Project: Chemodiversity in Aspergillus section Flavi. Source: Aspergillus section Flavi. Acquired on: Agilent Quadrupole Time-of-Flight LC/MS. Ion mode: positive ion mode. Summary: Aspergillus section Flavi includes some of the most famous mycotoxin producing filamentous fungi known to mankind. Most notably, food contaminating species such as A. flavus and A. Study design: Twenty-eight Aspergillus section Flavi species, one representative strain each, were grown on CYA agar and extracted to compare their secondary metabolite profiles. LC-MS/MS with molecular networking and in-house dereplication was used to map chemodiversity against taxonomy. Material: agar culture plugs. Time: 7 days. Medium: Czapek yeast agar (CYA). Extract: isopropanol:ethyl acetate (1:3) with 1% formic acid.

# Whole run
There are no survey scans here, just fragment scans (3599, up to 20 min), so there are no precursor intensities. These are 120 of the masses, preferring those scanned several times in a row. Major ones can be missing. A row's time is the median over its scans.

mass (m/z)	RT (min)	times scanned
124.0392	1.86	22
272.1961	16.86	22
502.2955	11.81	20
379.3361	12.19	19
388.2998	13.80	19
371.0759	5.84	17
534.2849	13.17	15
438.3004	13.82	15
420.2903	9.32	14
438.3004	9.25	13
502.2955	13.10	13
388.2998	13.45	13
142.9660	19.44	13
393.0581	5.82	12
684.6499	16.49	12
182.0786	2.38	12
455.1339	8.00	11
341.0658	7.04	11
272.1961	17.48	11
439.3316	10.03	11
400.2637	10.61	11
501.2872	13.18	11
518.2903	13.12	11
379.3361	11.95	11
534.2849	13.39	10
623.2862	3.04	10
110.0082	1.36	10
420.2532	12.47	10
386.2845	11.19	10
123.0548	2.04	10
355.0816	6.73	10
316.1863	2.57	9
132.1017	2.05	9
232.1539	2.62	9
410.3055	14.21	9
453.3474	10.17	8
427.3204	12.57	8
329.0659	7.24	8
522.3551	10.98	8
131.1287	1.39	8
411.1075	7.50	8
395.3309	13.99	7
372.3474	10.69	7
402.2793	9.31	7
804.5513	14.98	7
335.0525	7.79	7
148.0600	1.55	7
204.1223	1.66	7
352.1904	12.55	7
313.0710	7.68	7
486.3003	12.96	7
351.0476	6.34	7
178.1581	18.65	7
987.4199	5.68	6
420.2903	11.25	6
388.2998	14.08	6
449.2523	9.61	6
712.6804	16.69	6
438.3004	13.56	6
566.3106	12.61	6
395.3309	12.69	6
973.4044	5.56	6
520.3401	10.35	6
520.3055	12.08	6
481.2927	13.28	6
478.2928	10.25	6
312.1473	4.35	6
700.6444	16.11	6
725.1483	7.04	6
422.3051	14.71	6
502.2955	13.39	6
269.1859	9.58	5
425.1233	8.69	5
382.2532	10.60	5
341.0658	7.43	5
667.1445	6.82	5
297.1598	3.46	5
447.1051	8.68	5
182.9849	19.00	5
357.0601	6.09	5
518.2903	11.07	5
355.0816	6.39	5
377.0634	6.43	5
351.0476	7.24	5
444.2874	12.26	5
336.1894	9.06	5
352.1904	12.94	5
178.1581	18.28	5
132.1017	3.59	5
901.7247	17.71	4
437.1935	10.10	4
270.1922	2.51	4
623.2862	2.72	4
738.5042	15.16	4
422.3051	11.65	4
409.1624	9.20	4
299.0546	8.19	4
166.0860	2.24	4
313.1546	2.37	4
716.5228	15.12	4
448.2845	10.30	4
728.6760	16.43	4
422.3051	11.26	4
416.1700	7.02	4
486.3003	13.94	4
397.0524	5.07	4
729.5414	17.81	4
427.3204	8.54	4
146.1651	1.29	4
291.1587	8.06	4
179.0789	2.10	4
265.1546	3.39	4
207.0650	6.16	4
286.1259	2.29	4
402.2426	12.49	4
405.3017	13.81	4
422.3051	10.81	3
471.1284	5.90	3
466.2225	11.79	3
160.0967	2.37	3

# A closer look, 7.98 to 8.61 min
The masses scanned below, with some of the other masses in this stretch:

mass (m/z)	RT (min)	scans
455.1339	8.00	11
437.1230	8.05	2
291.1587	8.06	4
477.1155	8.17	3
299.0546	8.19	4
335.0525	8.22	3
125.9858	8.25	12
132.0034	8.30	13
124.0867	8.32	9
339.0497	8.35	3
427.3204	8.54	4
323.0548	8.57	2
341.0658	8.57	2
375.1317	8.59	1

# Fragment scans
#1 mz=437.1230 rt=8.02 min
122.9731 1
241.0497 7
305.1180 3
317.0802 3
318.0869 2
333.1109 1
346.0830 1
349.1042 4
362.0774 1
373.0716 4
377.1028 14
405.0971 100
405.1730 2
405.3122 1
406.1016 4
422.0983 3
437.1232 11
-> Best ion formula, uncertain: C24H21O8+. A better scan would help confirm this. (p = 0.78).
Peaks: 437.1232 precursor; 405.0971 C23H17O7+; 377.1028 C22H17O6+; 241.0497 C14H9O4+

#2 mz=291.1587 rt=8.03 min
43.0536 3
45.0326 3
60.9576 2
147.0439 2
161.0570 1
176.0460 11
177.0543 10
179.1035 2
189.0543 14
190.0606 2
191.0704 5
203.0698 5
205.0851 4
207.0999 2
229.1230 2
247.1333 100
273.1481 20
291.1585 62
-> Ion C17H23O4+, likely [M+H]+ of C17H22O4; structure open. (p = 0.99).
Peaks: 291.1585 precursor; 273.1481 C17H21O3+; 247.1333 C15H19O3+; 203.0698 C12H11O3+; 191.0704 C11H11O3+; 189.0543 C11H9O3+; 177.0543 C10H9O3+; 176.0460 C10H8O3+•

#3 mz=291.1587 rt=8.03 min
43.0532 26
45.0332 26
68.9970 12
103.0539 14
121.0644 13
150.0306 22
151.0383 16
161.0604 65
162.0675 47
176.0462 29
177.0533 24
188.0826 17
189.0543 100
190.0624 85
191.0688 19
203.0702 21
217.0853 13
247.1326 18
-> Ion C17H23O4+, likely [M+H]+ of C17H22O4; structure open. (p = 0.98). Class: Benzopyrans.
Peaks: 247.1326 C15H19O3+; 217.0853 C13H13O3+; 203.0702 C12H11O3+; 190.0624 C11H10O3+•; 189.0543 C11H9O3+; 188.0826 C12H12O2+•; 177.0533 C10H9O3+; 176.0462 C10H8O3+•; 162.0675 C10H10O2+•; 161.0604 C10H9O2+; 151.0383 C8H7O3+; 150.0306 C8H6O3+•; 121.0644 C8H9O+; 103.0539 C8H7+; 68.9970 C3HO2+; 45.0332 C2H5O+; 43.0532 C3H7+

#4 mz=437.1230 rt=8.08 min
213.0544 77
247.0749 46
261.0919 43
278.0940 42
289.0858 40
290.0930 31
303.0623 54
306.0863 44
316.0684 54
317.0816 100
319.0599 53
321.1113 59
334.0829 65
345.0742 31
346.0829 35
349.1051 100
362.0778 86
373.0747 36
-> Best ion formula, uncertain: C24H21O8+. (p = 0.79).
Peaks: 362.0778 C21H14O6+•; 349.1051 C21H17O5+; 346.0829 C21H14O5+•; 345.0742 C21H13O5+; 334.0829 C20H14O5+•; 321.1113 C20H17O4+; 319.0599 C19H11O5+; 290.0930 C19H14O3+•; 289.0858 C19H13O3+; 278.0940 C18H14O3+•; 247.0749 C17H11O2+; 213.0544 C13H9O3+

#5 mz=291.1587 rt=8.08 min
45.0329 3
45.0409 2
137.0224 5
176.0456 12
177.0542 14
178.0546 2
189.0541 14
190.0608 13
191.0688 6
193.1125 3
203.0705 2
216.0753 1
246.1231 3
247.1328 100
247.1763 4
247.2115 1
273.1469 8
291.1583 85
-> Ion C17H23O4+, likely [M+H]+ of C17H22O4; structure open. (p = 0.98).
Peaks: 291.1583 precursor; 273.1469 C17H21O3+; 247.1328 C15H19O3+; 189.0541 C11H9O3+; 177.0542 C10H9O3+; 176.0456 C10H8O3+•; 137.0224 C7H5O3+

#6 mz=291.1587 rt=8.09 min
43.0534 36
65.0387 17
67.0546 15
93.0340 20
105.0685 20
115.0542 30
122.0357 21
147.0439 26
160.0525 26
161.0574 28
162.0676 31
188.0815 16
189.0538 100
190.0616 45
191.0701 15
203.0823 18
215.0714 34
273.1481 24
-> Ion C17H23O4+, likely [M+H]+ of C17H22O4; structure open. (p = 0.97).
Peaks: 273.1481 C17H21O3+; 191.0701 C11H11O3+; 190.0616 C11H10O3+•; 189.0538 C11H9O3+; 162.0676 C10H10O2+•; 160.0525 C10H8O2+•; 147.0439 C9H7O2+; 122.0357 C7H6O2+•; 115.0542 C9H7+; 93.0340 C6H5O+; 67.0546 C5H7+; 65.0387 C5H5+; 43.0534 C3H7+
Candidates for C17H22O4 [M+H]+, with the chance of each: 7-hydroxy-2-(2-hydroxypropyl)-5-pentyl chromone, CCCCCc1cc(O)cc2oc(CC(C)O)cc(=O)c12 0.21; something else 0.79

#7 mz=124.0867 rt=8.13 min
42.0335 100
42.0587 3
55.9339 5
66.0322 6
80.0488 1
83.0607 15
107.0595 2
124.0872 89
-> The ion is C6H10N3+. (p = 1.00).
Peaks: 124.0872 precursor; 83.0607 C4H7N2+; 42.0335 C2H4N+

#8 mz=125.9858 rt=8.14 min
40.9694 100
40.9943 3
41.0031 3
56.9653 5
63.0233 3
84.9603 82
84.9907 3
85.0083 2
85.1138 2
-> Reads as inorganic or metal-containing ion. (p = 0.80)

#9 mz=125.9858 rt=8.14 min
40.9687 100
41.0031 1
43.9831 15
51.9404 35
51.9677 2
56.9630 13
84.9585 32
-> Reads as inorganic or metal-containing ion. A better scan would help confirm this. (p = 0.78)

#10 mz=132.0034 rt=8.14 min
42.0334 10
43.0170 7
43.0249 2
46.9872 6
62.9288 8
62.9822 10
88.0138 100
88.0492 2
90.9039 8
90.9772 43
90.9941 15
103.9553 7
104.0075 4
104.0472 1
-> Reads as inorganic or metal-containing ion. A better scan would help confirm this. (p = 0.78)

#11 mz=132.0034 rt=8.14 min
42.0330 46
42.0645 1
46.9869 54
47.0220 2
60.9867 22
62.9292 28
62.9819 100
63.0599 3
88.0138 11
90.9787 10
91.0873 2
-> Reads as inorganic or metal-containing ion. (p = 0.80)

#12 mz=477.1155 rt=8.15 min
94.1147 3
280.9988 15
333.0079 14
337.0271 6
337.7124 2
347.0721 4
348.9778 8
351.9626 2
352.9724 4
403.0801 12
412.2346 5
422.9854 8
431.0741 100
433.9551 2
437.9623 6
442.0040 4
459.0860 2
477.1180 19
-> Ion C24H22NaO9+, likely [M+Na]+ of C24H22O9; structure open. Another ion of the same compound would help confirm this. (p = 0.79).
Peaks: 477.1180 precursor; 431.0741 C22H16NaO8+; 403.0801 C23H15O7+; 347.0721 C15H16NaO8+

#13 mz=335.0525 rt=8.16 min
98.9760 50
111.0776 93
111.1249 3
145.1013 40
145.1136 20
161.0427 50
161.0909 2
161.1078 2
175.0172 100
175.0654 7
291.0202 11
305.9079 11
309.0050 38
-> Best ion formula, uncertain: C17H12NaO6+. A better scan would help confirm this.

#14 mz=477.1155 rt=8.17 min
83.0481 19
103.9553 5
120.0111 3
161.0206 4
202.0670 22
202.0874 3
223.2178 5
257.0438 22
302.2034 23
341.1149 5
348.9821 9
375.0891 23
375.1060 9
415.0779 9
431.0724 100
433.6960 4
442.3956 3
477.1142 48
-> Ion C24H22NaO9+, likely [M+Na]+ of C24H22O9; structure open. Another ion of the same compound would help confirm this. (p = 0.79).
Peaks: 477.1142 precursor; 431.0724 C22H16NaO8+; 415.0779 C22H16NaO7+; 375.1060 C19H19O8+; 341.1149 C21H18NaO3+; 257.0438 C14H9O5+; 83.0481 C5H7O+

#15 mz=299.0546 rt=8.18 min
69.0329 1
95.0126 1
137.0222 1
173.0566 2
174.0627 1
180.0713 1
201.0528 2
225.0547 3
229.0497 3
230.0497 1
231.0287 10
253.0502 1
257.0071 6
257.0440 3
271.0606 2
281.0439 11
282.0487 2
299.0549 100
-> Ion C16H11O6+, likely [M+H]+ of C16H10O6; structure open. (p = 0.87).
Peaks: 299.0549 precursor; 281.0439 C16H9O5+; 271.0606 C15H11O5+; 257.0440 C14H9O5+; 231.0287 C12H7O5+; 229.0497 C13H9O4+; 225.0547 C14H9O3+; 137.0222 C7H5O3+; 95.0126 C5H3O2+; 69.0329 C4H5O+

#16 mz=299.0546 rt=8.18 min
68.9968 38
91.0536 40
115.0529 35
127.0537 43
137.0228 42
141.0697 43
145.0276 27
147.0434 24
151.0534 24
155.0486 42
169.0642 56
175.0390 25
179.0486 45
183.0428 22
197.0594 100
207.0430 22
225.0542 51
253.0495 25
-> The ion is C16H11O6+. (p = 1.00).
Peaks: 253.0495 C15H9O4+; 225.0542 C14H9O3+; 197.0594 C13H9O2+; 183.0428 C12H7O2+; 179.0486 C13H7O+; 175.0390 C10H7O3+; 169.0642 C12H9O+; 155.0486 C11H7O+; 151.0534 C12H7+; 147.0434 C9H7O2+; 145.0276 C9H5O2+; 137.0228 C7H5O3+; 127.0537 C10H7+; 68.9968 C3HO2+

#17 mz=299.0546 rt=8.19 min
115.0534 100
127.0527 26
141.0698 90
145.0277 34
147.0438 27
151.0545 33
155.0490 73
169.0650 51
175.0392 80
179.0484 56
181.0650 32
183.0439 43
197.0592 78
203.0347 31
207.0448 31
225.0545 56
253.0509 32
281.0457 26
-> Ion C16H11O6+, likely [M+H]+ of C16H10O6; structure open. (p = 0.96).
Peaks: 225.0545 C14H9O3+; 197.0592 C13H9O2+; 183.0439 C12H7O2+; 181.0650 C13H9O+; 179.0484 C13H7O+; 175.0392 C10H7O3+; 169.0650 C12H9O+; 155.0490 C11H7O+; 151.0545 C12H7+; 147.0438 C9H7O2+; 145.0277 C9H5O2+; 115.0534 C9H7+

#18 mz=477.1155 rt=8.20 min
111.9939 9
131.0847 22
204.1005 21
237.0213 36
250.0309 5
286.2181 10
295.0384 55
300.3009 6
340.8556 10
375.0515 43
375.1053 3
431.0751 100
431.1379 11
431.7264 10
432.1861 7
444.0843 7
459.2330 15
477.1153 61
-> The ion is C24H22NaO9+. Another ion of the same compound would help confirm this.

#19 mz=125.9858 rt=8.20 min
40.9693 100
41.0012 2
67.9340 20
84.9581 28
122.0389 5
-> Reads as inorganic or metal-containing ion. (p = 0.80)

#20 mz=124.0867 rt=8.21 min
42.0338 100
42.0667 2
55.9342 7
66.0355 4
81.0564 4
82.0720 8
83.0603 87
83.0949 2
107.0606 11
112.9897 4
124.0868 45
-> The ion is C6H10N3+. (p = 1.00).
Peaks: 124.0868 precursor; 107.0606 C6H7N2+; 83.0603 C4H7N2+; 42.0338 C2H4N+

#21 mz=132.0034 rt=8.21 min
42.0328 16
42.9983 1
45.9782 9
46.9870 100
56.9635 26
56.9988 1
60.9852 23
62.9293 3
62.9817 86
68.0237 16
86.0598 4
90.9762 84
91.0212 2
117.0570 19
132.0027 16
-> Reads as inorganic or metal-containing ion. (p = 0.80)

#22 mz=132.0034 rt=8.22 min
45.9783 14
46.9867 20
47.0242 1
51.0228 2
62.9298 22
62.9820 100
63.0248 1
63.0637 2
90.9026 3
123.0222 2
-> Reads as inorganic or metal-containing ion. (p = 0.80)

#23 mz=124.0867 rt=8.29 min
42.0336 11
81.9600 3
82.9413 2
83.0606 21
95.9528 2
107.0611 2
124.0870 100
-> The ion is C6H10N3+. (p = 1.00).
Peaks: 124.0870 precursor; 107.0611 C6H7N2+; 83.0606 C4H7N2+; 42.0336 C2H4N+

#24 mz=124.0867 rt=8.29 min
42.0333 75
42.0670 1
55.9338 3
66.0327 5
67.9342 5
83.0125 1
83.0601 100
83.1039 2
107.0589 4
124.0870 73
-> The ion is C6H10N3+. (p = 1.00).
Peaks: 124.0870 precursor; 83.0601 C4H7N2+; 66.0327 C4H4N+; 42.0333 C2H4N+

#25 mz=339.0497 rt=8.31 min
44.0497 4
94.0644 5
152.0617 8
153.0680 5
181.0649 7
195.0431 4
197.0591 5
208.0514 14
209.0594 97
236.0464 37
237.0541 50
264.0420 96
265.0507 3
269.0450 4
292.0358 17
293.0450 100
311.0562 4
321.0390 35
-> Ion C18H11O7+, likely [M+H]+ of C18H10O7; structure open. (p = 0.96).
Peaks: 293.0450 C17H9O5+; 237.0541 C15H9O3+; 236.0464 C15H8O3+•; 209.0594 C14H9O2+; 208.0514 C14H8O2+•; 195.0431 C13H7O2+

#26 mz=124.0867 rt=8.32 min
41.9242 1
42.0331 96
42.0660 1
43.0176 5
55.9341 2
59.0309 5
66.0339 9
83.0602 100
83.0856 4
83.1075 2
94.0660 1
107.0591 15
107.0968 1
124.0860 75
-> The ion is C6H10N3+. (p = 1.00).
Peaks: 124.0860 precursor; 83.0602 C4H7N2+; 66.0339 C4H4N+; 42.0331 C2H4N+

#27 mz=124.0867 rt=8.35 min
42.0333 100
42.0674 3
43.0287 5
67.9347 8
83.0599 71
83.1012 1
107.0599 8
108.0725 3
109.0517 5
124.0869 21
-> The ion is C6H10N3+. (p = 1.00).
Peaks: 124.0869 precursor; 107.0599 C6H7N2+; 83.0599 C4H7N2+; 42.0333 C2H4N+

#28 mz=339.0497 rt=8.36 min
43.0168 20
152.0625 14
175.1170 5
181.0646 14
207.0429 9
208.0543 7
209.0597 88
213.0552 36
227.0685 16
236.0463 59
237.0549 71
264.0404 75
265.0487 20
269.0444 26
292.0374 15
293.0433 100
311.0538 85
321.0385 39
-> Ion C18H11O7+, likely [M+H]+ of C18H10O7; structure open. (p = 0.93).
Peaks: 311.0538 C17H11O6+; 293.0433 C17H9O5+; 269.0444 C15H9O5+; 265.0487 C16H9O4+; 237.0549 C15H9O3+; 236.0463 C15H8O3+•; 209.0597 C14H9O2+; 152.0625 C12H8+•; 43.0168 C2H3O+

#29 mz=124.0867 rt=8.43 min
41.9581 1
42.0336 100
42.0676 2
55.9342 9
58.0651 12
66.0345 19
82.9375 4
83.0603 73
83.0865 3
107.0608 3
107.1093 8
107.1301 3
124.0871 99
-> The ion is C6H10N3+. (p = 1.00).
Peaks: 124.0871 precursor; 83.0603 C4H7N2+; 66.0345 C4H4N+; 58.0651 C3H8N+; 42.0336 C2H4N+

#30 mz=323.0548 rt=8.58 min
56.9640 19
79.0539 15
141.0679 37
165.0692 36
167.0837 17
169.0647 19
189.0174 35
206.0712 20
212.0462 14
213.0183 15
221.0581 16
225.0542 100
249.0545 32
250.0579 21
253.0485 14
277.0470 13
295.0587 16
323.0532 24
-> The ion is C18H11O6+. (p = 0.98).
Peaks: 323.0532 precursor; 295.0587 C17H11O5+; 253.0485 C15H9O4+; 249.0545 C16H9O3+; 225.0542 C14H9O3+; 212.0462 C13H8O3+•
Candidates for C18H10O6 [M+H]+, with the chance of each: 7-hydroxy-6-(7-hydroxy-2-oxochromen-6-yl)chromen-2-one, O=c1ccc2cc(-c3cc4ccc(=O)oc4cc3O)c(O)cc2o1 0.10; 7-hydroxy-3-(7-hydroxy-2-oxochromen-3-yl)chromen-2-one, O=c1oc2cc(O)ccc2cc1-c1cc2ccc(O)cc2oc1=O 0.08; 7,7'-Dihydroxy-6,8'-bicoumarin, O=c1ccc2cc(-c3c(O)ccc4ccc(=O)oc34)c(O)cc2o1 0.04; 7-hydroxy-8-(7-hydroxy-2-oxochromen-3-yl)chromen-2-one, O=c1ccc2ccc(O)c(-c3cc4ccc(O)cc4oc3=O)c2o1 0.04; something else 0.74

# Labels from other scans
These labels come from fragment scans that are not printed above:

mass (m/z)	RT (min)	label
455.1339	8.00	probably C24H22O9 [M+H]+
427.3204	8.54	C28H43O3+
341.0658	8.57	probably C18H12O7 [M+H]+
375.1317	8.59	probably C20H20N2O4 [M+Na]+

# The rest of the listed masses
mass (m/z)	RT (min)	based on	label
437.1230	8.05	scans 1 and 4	tentatively C24H21O8+
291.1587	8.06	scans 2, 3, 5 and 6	probably C17H22O4 [M+H]+
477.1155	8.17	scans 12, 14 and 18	probably C24H22O9 [M+Na]+
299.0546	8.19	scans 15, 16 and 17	probably C16H10O6 [M+H]+
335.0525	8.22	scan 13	tentatively C17H12NaO6+
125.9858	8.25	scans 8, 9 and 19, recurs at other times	probably an inorganic or metal-containing ion (perhaps background, or a peak's tail)
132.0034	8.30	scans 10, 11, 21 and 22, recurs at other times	probably an inorganic or metal-containing ion (perhaps background, or a peak's tail)
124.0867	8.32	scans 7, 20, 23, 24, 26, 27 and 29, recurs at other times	C6H10N3+ (perhaps background, or a peak's tail)
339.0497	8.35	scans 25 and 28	probably C18H10O7 [M+H]+
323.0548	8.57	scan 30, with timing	probably [M+H-H2O]+ of the molecule that gives 341.0658 (C18H12O7)

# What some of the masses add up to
- At 8.57 min, 2 masses probably come from one molecule, C18H12O7: 341.0658 [M+H]+ and 323.0548 [M+H-H2O]+.